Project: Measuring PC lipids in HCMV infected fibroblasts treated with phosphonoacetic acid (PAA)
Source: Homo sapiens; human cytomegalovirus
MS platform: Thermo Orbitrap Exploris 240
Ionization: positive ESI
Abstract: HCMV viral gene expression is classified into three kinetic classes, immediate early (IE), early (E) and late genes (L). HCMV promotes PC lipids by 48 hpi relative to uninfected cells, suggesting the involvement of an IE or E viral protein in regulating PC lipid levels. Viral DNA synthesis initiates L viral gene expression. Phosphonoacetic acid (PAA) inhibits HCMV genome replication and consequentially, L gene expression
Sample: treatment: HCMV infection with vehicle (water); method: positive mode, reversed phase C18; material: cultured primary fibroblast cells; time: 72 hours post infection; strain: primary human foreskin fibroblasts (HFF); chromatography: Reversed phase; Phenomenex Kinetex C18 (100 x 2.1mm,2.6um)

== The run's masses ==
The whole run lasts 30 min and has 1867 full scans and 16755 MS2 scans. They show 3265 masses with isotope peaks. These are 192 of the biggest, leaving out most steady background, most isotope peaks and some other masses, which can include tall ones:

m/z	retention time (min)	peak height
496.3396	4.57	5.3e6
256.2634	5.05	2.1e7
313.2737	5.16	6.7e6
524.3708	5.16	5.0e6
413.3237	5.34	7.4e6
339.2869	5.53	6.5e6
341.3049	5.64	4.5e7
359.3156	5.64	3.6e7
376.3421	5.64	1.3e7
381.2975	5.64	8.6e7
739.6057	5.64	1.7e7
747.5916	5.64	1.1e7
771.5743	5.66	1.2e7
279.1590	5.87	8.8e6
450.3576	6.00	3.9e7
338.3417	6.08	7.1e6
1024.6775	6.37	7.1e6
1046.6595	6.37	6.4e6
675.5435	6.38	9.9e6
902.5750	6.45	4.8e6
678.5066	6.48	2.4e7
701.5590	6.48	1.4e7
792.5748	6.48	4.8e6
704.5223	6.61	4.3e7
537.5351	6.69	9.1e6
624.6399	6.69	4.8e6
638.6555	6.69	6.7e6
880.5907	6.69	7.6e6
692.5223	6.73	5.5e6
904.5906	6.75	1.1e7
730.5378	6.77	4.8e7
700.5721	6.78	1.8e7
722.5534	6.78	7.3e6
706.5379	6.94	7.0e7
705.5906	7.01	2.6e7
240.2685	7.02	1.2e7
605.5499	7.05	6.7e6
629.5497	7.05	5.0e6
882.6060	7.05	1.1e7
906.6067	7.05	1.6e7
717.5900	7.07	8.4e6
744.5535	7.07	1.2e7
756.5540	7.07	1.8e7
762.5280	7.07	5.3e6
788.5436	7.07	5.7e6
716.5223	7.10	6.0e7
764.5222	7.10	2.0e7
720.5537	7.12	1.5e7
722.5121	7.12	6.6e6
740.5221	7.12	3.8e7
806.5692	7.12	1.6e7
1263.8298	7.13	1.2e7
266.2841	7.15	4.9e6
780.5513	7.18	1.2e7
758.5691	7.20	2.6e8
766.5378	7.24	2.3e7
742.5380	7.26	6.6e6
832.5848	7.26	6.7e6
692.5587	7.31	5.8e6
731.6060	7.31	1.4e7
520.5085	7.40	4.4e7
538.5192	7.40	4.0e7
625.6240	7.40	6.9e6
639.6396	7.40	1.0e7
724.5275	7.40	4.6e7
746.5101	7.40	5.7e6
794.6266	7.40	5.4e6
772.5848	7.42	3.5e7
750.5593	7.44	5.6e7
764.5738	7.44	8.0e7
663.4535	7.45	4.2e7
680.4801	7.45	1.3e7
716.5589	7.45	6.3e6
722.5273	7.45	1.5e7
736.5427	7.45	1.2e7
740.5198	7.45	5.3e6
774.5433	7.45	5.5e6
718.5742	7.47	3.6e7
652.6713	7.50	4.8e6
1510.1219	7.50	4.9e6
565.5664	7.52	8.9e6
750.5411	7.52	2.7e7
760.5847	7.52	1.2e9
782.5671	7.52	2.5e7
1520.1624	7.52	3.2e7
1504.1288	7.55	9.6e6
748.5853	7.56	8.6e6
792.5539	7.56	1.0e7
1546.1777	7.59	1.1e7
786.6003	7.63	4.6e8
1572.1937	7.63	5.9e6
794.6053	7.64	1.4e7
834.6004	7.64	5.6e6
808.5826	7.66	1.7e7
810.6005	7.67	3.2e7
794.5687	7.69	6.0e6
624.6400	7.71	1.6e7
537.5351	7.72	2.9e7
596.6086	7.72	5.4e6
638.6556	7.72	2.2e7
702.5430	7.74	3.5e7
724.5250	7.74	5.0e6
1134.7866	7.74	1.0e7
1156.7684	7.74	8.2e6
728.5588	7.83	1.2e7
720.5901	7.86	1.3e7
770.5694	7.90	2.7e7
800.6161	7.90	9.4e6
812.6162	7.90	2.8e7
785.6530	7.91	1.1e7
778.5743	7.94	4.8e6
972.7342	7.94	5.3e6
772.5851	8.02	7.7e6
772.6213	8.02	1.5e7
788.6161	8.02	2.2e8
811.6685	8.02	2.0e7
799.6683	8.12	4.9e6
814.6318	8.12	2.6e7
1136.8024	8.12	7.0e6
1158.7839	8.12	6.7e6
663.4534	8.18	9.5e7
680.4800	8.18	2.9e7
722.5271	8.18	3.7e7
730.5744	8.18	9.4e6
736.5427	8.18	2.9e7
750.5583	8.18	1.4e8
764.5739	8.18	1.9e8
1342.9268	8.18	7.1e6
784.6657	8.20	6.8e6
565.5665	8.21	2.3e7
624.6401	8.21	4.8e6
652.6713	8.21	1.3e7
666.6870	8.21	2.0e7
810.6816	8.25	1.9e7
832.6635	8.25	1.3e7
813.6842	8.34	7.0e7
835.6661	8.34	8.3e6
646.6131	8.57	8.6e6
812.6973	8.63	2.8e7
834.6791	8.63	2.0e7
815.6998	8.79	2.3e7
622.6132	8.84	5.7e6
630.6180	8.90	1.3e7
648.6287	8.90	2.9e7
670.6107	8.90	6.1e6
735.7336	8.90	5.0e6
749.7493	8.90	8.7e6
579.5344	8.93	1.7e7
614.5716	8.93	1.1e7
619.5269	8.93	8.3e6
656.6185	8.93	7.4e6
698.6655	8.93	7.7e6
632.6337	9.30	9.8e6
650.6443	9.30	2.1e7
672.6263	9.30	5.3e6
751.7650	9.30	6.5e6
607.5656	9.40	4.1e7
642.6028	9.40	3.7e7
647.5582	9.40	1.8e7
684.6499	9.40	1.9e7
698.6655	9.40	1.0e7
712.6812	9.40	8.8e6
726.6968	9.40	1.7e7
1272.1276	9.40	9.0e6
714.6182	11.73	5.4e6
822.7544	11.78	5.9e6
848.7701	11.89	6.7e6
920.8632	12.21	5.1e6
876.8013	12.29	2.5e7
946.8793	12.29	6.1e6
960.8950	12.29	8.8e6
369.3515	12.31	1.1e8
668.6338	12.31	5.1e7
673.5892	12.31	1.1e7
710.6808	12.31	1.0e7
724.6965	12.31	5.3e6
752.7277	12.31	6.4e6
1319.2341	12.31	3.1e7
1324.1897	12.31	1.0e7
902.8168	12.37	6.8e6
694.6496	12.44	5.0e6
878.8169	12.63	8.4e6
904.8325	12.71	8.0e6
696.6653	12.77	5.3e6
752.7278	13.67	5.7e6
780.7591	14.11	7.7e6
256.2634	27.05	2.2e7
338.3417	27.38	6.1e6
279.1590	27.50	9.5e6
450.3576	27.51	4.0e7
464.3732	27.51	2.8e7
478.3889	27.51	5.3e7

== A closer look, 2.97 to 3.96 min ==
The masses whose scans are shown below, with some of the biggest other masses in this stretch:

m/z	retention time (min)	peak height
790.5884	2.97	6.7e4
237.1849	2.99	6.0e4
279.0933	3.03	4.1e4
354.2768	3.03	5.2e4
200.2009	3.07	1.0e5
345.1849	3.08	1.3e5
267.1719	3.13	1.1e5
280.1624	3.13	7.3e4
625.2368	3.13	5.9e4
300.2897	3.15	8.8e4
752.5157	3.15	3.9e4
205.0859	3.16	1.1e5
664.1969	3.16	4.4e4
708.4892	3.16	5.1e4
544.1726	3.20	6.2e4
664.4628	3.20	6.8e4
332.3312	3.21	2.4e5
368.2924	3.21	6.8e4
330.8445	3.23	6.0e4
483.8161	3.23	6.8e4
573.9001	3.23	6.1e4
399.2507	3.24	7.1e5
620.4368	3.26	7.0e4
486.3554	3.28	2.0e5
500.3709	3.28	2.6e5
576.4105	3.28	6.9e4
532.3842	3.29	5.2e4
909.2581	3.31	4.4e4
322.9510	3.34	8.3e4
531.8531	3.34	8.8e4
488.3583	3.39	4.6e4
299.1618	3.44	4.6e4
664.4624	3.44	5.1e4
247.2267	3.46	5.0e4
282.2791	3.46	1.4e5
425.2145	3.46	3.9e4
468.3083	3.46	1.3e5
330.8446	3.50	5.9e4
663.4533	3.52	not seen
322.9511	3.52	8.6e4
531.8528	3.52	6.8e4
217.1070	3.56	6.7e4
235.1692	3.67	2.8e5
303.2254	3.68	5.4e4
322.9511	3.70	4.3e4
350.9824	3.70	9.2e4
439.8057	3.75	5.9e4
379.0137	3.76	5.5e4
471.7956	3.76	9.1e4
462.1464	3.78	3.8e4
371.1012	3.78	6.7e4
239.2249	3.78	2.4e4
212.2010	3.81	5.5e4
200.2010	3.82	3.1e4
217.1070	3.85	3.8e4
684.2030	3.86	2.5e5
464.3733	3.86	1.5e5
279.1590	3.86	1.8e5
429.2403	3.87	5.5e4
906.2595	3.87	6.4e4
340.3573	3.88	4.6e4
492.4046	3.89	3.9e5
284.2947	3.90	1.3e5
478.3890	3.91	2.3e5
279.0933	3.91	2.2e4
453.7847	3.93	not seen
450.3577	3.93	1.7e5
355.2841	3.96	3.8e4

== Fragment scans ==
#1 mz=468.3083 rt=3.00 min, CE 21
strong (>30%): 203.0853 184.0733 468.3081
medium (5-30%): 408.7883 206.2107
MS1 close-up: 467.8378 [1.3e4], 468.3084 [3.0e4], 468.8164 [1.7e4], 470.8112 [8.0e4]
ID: Composition C22H47NO7P+; not identified further.

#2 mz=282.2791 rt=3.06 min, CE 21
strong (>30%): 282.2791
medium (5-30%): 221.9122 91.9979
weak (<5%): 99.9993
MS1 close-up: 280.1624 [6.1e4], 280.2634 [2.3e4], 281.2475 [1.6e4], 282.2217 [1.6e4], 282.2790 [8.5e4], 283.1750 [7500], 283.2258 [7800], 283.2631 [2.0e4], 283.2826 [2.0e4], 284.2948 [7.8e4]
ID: Tentative composition C18H36NO+.

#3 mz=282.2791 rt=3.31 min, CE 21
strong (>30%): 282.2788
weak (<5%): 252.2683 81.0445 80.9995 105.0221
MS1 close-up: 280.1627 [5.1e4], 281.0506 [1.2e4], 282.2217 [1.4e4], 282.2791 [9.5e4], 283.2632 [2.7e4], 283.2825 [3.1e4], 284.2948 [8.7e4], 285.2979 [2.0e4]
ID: Composition C18H36NO+; not identified further.

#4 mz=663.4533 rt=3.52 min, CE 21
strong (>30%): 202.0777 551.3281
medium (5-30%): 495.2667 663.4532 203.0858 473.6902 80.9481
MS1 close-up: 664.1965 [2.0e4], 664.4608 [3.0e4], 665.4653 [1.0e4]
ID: Formula candidates: C42H64O4P+ 0.46. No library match.

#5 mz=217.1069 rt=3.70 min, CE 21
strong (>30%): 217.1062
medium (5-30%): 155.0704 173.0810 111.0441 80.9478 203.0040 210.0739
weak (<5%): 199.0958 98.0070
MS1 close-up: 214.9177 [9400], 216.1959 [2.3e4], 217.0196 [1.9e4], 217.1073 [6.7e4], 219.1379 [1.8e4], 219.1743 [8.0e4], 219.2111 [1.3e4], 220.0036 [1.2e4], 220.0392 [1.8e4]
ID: Tentative composition C10H17O5+. The call may need more than this one scan. Estimated probability 0.80.
Candidates, with the chance of each: bis(2-hydroxyethyl) hexanedioate, O=C(CCCCC(=O)OCCO)OCCO as [M+H-H2O]+: 0.10; Lactone G (AA-DEG), O=C1CCCCC(=O)OCCOCCO1 as [M+H]+: 0.10; 6-[2-(2-hydroxyethoxy)ethoxy]-6-oxohexanoic acid, O=C(O)CCCCC(=O)OCCOCCO as [M+H-H2O]+: 0.07; none of these: 0.73
Peak formulas, by exact mass: m/z 111.0441 C6H7O2+; m/z 155.0704 C8H11O3+ loss of C2H6O2; m/z 173.0810 C8H13O4+ loss of C2H4O; m/z 199.0958 C10H15O4+ loss of H2O; m/z 217.1062 C10H17O5+ (precursor)

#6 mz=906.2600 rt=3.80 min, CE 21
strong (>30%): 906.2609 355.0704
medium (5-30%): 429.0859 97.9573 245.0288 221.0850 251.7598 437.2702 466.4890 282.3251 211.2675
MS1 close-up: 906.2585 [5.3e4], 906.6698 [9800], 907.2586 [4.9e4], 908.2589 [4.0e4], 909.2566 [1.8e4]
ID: Likely siloxane background ion. A better scan would help confirm this. Estimated probability 0.93.

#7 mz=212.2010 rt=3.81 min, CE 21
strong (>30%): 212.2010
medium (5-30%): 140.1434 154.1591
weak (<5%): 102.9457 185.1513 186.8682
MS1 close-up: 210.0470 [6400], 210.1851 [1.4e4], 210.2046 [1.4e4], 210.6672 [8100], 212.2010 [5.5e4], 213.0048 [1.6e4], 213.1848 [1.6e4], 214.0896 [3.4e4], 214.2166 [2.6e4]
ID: C13H26NO+; most likely C13H25NO as [M+H]+. No structure assigned. Estimated probability 0.74.
Peak formulas, by exact mass: m/z 140.1434 C9H18N+ loss of C4H8O; m/z 154.1591 C10H20N+ loss of C3H6O; m/z 212.2010 C13H26NO+ (precursor)

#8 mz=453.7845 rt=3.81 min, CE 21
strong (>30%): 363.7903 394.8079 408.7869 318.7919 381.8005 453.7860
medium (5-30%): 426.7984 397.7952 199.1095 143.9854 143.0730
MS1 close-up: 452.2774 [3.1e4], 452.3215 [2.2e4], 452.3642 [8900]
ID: Likely inorganic or metal-containing ion. Estimated probability 0.80.

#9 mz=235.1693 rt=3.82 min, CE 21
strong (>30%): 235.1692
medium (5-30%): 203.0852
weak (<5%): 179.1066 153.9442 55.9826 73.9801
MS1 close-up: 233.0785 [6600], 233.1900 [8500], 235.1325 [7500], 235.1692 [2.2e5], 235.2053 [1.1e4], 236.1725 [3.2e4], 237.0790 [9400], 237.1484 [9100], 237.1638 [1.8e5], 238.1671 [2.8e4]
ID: Tentative composition C15H23O2+. A better scan would help confirm this.

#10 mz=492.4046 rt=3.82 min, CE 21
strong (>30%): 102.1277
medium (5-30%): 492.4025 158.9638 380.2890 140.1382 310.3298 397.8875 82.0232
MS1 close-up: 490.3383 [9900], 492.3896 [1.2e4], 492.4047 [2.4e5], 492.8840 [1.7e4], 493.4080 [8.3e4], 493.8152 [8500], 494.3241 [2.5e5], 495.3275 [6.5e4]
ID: Tentatively CCCCCCNC(=O)CCC(C)C1CCC2C3C(O)CC4CC(O)CCC4(C)C3CC(O)C12C or a related isomer (C30H53NO4, [M+H]+). A better scan would help confirm this. Estimated probability 0.67.
Candidates for C30H53NO4 [M+H]+, with the chance of each: CCCCCCNC(=O)CCC(C)C1CCC2C3C(O)CC4CC(O)CCC4(C)C3CC(O)C12C: 0.36; CCCCCCNC(=O)CCC(C)C1CCC2C3C(O)C(O)C4CC(O)CCC4(C)C3CCC12C (in silico): 0.05; none of these: 0.59
Peak formulas, by exact mass: m/z 102.1277 C6H16N+; m/z 492.4025 C30H54NO4+ (precursor)

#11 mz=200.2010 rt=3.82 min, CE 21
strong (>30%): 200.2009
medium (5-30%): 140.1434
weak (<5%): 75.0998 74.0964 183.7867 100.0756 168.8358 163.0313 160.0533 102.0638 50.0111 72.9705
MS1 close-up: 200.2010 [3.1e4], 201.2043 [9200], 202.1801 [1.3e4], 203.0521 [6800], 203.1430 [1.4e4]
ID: C12H26NO+; most likely C12H25NO as [M+H]+. No structure assigned. A better scan would help confirm this. Estimated probability 0.78.
Peak formulas, by exact mass: m/z 74.0964 C4H12N+; m/z 100.0756 C5H10NO+; m/z 140.1434 C9H18N+ loss of C3H8O; m/z 200.2009 C12H26NO+ (precursor)

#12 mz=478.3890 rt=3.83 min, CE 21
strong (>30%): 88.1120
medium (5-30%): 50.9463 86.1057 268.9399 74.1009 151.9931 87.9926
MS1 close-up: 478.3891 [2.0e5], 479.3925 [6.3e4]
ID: Tentative composition C29H52NO4+. Much of the strong signal is not assigned to this ion.

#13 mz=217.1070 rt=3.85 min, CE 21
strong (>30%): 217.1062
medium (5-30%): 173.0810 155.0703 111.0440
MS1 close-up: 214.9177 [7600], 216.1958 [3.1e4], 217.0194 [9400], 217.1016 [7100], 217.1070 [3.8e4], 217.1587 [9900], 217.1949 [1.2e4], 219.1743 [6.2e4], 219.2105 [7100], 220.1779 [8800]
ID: Tentative composition C10H17O5+. A better scan would help confirm this. Estimated probability 0.82.
Candidates for C10H16O5 [M+H]+, with the chance of each: Lactone G (AA-DEG), O=C1CCCCC(=O)OCCOCCO1: 0.10; none of these: 0.90
Peak formulas, by exact mass: m/z 111.0440 C6H7O2+; m/z 155.0703 C8H11O3+ loss of C2H6O2; m/z 173.0810 C8H13O4+ loss of C2H4O; m/z 217.1062 C10H17O5+ (precursor)

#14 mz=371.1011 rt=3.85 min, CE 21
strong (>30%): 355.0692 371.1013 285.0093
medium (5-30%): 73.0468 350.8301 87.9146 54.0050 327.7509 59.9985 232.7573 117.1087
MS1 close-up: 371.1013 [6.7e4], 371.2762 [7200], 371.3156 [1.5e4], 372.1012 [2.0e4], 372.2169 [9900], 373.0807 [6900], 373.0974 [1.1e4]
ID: Likely siloxane background ion. A better scan would help confirm this. Estimated probability 0.93.

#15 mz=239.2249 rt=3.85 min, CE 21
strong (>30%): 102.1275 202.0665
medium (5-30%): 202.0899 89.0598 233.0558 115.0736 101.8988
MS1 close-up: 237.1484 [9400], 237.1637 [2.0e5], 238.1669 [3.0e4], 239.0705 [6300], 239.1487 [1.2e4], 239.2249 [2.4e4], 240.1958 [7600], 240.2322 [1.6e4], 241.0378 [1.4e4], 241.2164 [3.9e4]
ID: Formula: undetermined. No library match.

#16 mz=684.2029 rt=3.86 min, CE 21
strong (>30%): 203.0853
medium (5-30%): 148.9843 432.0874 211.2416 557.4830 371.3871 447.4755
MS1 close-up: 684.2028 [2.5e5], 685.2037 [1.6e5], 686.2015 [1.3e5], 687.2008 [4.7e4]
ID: Likely siloxane background ion. A better scan would help confirm this. Estimated probability 0.93.

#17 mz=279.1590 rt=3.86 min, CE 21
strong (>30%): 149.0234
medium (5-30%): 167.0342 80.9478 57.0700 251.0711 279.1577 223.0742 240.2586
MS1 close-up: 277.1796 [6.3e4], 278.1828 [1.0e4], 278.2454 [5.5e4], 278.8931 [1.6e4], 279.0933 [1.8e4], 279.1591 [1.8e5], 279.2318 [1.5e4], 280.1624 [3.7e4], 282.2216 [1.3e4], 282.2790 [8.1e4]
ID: [M+H]+ of C16H22O4; best candidate, uncertain: MEHP, CCCCC(CC)COC(=O)c1ccccc1C(=O)O. Estimated probability 0.64.
Candidates for C16H22O4 [M+H]+, with the chance of each: MEHP, CCCCC(CC)COC(=O)c1ccccc1C(=O)O: 0.64; Octyl hydrogen phthalate, CCCCCCCCOC(=O)c1ccccc1C(=O)O: 0.04; none of these: 0.32
Peak formulas, by exact mass: m/z 57.0700 C4H9+; m/z 149.0234 C8H5O3+; m/z 167.0342 C8H7O4+; m/z 279.1577 C16H23O4+ (precursor)

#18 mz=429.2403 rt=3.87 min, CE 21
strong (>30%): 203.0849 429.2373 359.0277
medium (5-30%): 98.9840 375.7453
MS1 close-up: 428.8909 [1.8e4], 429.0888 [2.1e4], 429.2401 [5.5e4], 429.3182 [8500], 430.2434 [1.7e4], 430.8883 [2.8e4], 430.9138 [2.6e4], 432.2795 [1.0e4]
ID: Likely siloxane background ion. A better scan would help confirm this. Estimated probability 0.93.

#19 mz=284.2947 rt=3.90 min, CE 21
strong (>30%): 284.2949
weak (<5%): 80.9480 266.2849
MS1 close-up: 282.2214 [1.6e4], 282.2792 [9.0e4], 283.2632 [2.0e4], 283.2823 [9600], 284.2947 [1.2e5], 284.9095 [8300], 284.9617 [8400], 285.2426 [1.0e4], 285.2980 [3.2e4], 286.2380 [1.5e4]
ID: Composition C18H38NO+; not identified further. A better scan would help confirm this.

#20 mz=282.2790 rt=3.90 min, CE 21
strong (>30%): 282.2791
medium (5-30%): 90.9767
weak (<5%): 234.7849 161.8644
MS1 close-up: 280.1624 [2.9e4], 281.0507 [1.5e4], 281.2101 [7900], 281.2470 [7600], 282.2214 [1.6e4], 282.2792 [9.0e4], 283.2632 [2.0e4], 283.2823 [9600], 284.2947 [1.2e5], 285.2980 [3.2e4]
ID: Tentative composition C18H36NO+.

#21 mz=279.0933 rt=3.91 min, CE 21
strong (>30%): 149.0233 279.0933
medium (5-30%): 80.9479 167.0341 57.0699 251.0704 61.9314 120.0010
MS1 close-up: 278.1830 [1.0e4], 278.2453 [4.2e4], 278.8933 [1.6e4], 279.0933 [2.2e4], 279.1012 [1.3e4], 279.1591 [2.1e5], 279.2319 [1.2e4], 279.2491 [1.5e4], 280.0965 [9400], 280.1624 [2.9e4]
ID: Tentative composition C18H16OP+. The call may need more than this one scan. Much of the strong signal is not assigned to this ion. The spectrum may be mixed.

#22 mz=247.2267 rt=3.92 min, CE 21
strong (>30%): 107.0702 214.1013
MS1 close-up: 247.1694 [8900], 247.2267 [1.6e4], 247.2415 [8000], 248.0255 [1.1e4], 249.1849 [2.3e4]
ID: Tentative composition C14H31O3+. A better scan would help confirm this. Estimated probability 0.87. The spectrum may be mixed.
Candidates for C14H30O3 [M+H]+, with the chance of each: 2-(2-decoxyethoxy)ethanol, CCCCCCCCCCOCCOCCO: 0.33; 2-[2-(7-methylnonoxy)ethoxy]ethanol, CCC(C)CCCCCCOCCOCCO: 0.07; 1-(2,2-dimethoxyethoxy)decane, CCCCCCCCCCOCC(OC)OC: 0.05; none of these: 0.55
Peak formulas, by exact mass: m/z 107.0702 C4H11O3+

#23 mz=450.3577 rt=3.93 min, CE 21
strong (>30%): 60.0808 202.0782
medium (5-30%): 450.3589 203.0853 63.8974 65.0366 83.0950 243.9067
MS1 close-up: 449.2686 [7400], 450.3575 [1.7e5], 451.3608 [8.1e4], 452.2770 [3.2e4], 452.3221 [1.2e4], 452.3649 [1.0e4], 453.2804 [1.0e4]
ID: Tentative composition C27H48NO4+. A better scan would help confirm this. Estimated probability 0.87.
Peak formulas, by exact mass: m/z 60.0808 C3H10N+; m/z 450.3589 C27H48NO4+ (precursor)

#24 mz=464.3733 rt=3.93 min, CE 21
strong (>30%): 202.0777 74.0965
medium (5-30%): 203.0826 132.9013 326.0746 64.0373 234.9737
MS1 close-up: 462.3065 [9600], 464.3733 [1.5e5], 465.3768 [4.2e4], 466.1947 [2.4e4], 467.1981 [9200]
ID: Tentative composition C28H50NO4+. A better scan would help confirm this.

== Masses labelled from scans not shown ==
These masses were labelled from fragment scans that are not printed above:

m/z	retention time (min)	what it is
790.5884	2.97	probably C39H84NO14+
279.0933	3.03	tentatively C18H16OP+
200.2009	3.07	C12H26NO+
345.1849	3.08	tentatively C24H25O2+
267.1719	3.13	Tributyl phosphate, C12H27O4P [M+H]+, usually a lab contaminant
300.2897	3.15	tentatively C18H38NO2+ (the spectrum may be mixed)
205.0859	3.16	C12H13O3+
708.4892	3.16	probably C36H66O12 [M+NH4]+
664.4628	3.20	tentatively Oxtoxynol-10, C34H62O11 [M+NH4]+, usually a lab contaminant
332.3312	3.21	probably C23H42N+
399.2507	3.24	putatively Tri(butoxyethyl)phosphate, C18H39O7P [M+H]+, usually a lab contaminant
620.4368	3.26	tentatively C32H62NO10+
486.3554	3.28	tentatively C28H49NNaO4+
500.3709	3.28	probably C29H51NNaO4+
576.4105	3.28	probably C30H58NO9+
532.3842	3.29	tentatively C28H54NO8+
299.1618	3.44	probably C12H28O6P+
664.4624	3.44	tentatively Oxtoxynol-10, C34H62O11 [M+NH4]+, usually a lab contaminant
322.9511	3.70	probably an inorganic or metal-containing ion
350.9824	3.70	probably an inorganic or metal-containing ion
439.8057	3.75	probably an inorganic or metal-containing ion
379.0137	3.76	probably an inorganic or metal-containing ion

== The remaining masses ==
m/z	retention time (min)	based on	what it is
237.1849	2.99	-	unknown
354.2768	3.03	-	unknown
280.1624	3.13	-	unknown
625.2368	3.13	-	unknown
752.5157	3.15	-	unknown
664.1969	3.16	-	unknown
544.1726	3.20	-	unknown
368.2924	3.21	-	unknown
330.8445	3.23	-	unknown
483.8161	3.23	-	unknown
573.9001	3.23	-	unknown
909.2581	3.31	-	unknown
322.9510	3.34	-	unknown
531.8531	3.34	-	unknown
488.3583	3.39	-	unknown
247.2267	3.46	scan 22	tentatively C14H31O3+ (the spectrum may be mixed)
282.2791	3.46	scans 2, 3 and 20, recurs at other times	tentatively C18H36NO+ (perhaps background, or a peak's tail)
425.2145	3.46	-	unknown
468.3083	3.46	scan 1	probably C22H47NO7P+
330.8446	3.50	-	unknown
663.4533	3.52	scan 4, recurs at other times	unknown (perhaps background, or a peak's tail)
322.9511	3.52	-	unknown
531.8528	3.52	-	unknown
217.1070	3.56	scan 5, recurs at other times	tentatively C10H17O5+ (perhaps background, or a peak's tail)
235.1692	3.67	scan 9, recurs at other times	tentatively C15H23O2+ (perhaps background, or a peak's tail)
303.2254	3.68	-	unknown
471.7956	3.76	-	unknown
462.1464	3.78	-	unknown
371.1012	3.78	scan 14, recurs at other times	probably a siloxane background ion (perhaps background, or a peak's tail)
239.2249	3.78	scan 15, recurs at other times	unknown (perhaps background, or a peak's tail)
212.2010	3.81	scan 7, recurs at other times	probably C13H25NO [M+H]+ (perhaps background, or a peak's tail)
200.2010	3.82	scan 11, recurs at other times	probably C12H25NO [M+H]+ (perhaps background, or a peak's tail)
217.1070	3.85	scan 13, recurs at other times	tentatively C10H17O5+ (perhaps background, or a peak's tail)
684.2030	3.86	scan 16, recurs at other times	probably a siloxane background ion (perhaps background, or a peak's tail)
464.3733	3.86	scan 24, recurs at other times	tentatively C28H50NO4+ (perhaps background, or a peak's tail)
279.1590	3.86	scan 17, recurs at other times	tentatively MEHP, C16H22O4 [M+H]+, usually a lab contaminant (perhaps background, or a peak's tail)
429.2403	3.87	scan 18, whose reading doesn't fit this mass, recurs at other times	unknown (perhaps background, or a peak's tail)
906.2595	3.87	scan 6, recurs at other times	probably a siloxane background ion (perhaps background, or a peak's tail)
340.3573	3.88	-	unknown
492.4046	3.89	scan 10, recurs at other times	tentatively CCCCCCNC(=O)CCC(C)C1CCC2C3C(O)CC4CC(O)CCC4(C)C3CC(O)C12C or an isomer, C30H53NO4 [M+H]+ (perhaps background, or a peak's tail)
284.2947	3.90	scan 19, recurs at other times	probably C18H38NO+ (perhaps background, or a peak's tail)
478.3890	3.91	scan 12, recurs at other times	tentatively C29H52NO4+ (the spectrum may be mixed) (perhaps background, or a peak's tail)
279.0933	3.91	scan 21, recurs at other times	tentatively C18H16OP+ (the spectrum may be mixed) (perhaps background, or a peak's tail)
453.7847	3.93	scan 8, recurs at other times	probably an inorganic or metal-containing ion (not in the survey scan, so doubtful) (perhaps background, or a peak's tail)
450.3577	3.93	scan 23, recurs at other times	tentatively C27H48NO4+ (perhaps background, or a peak's tail)
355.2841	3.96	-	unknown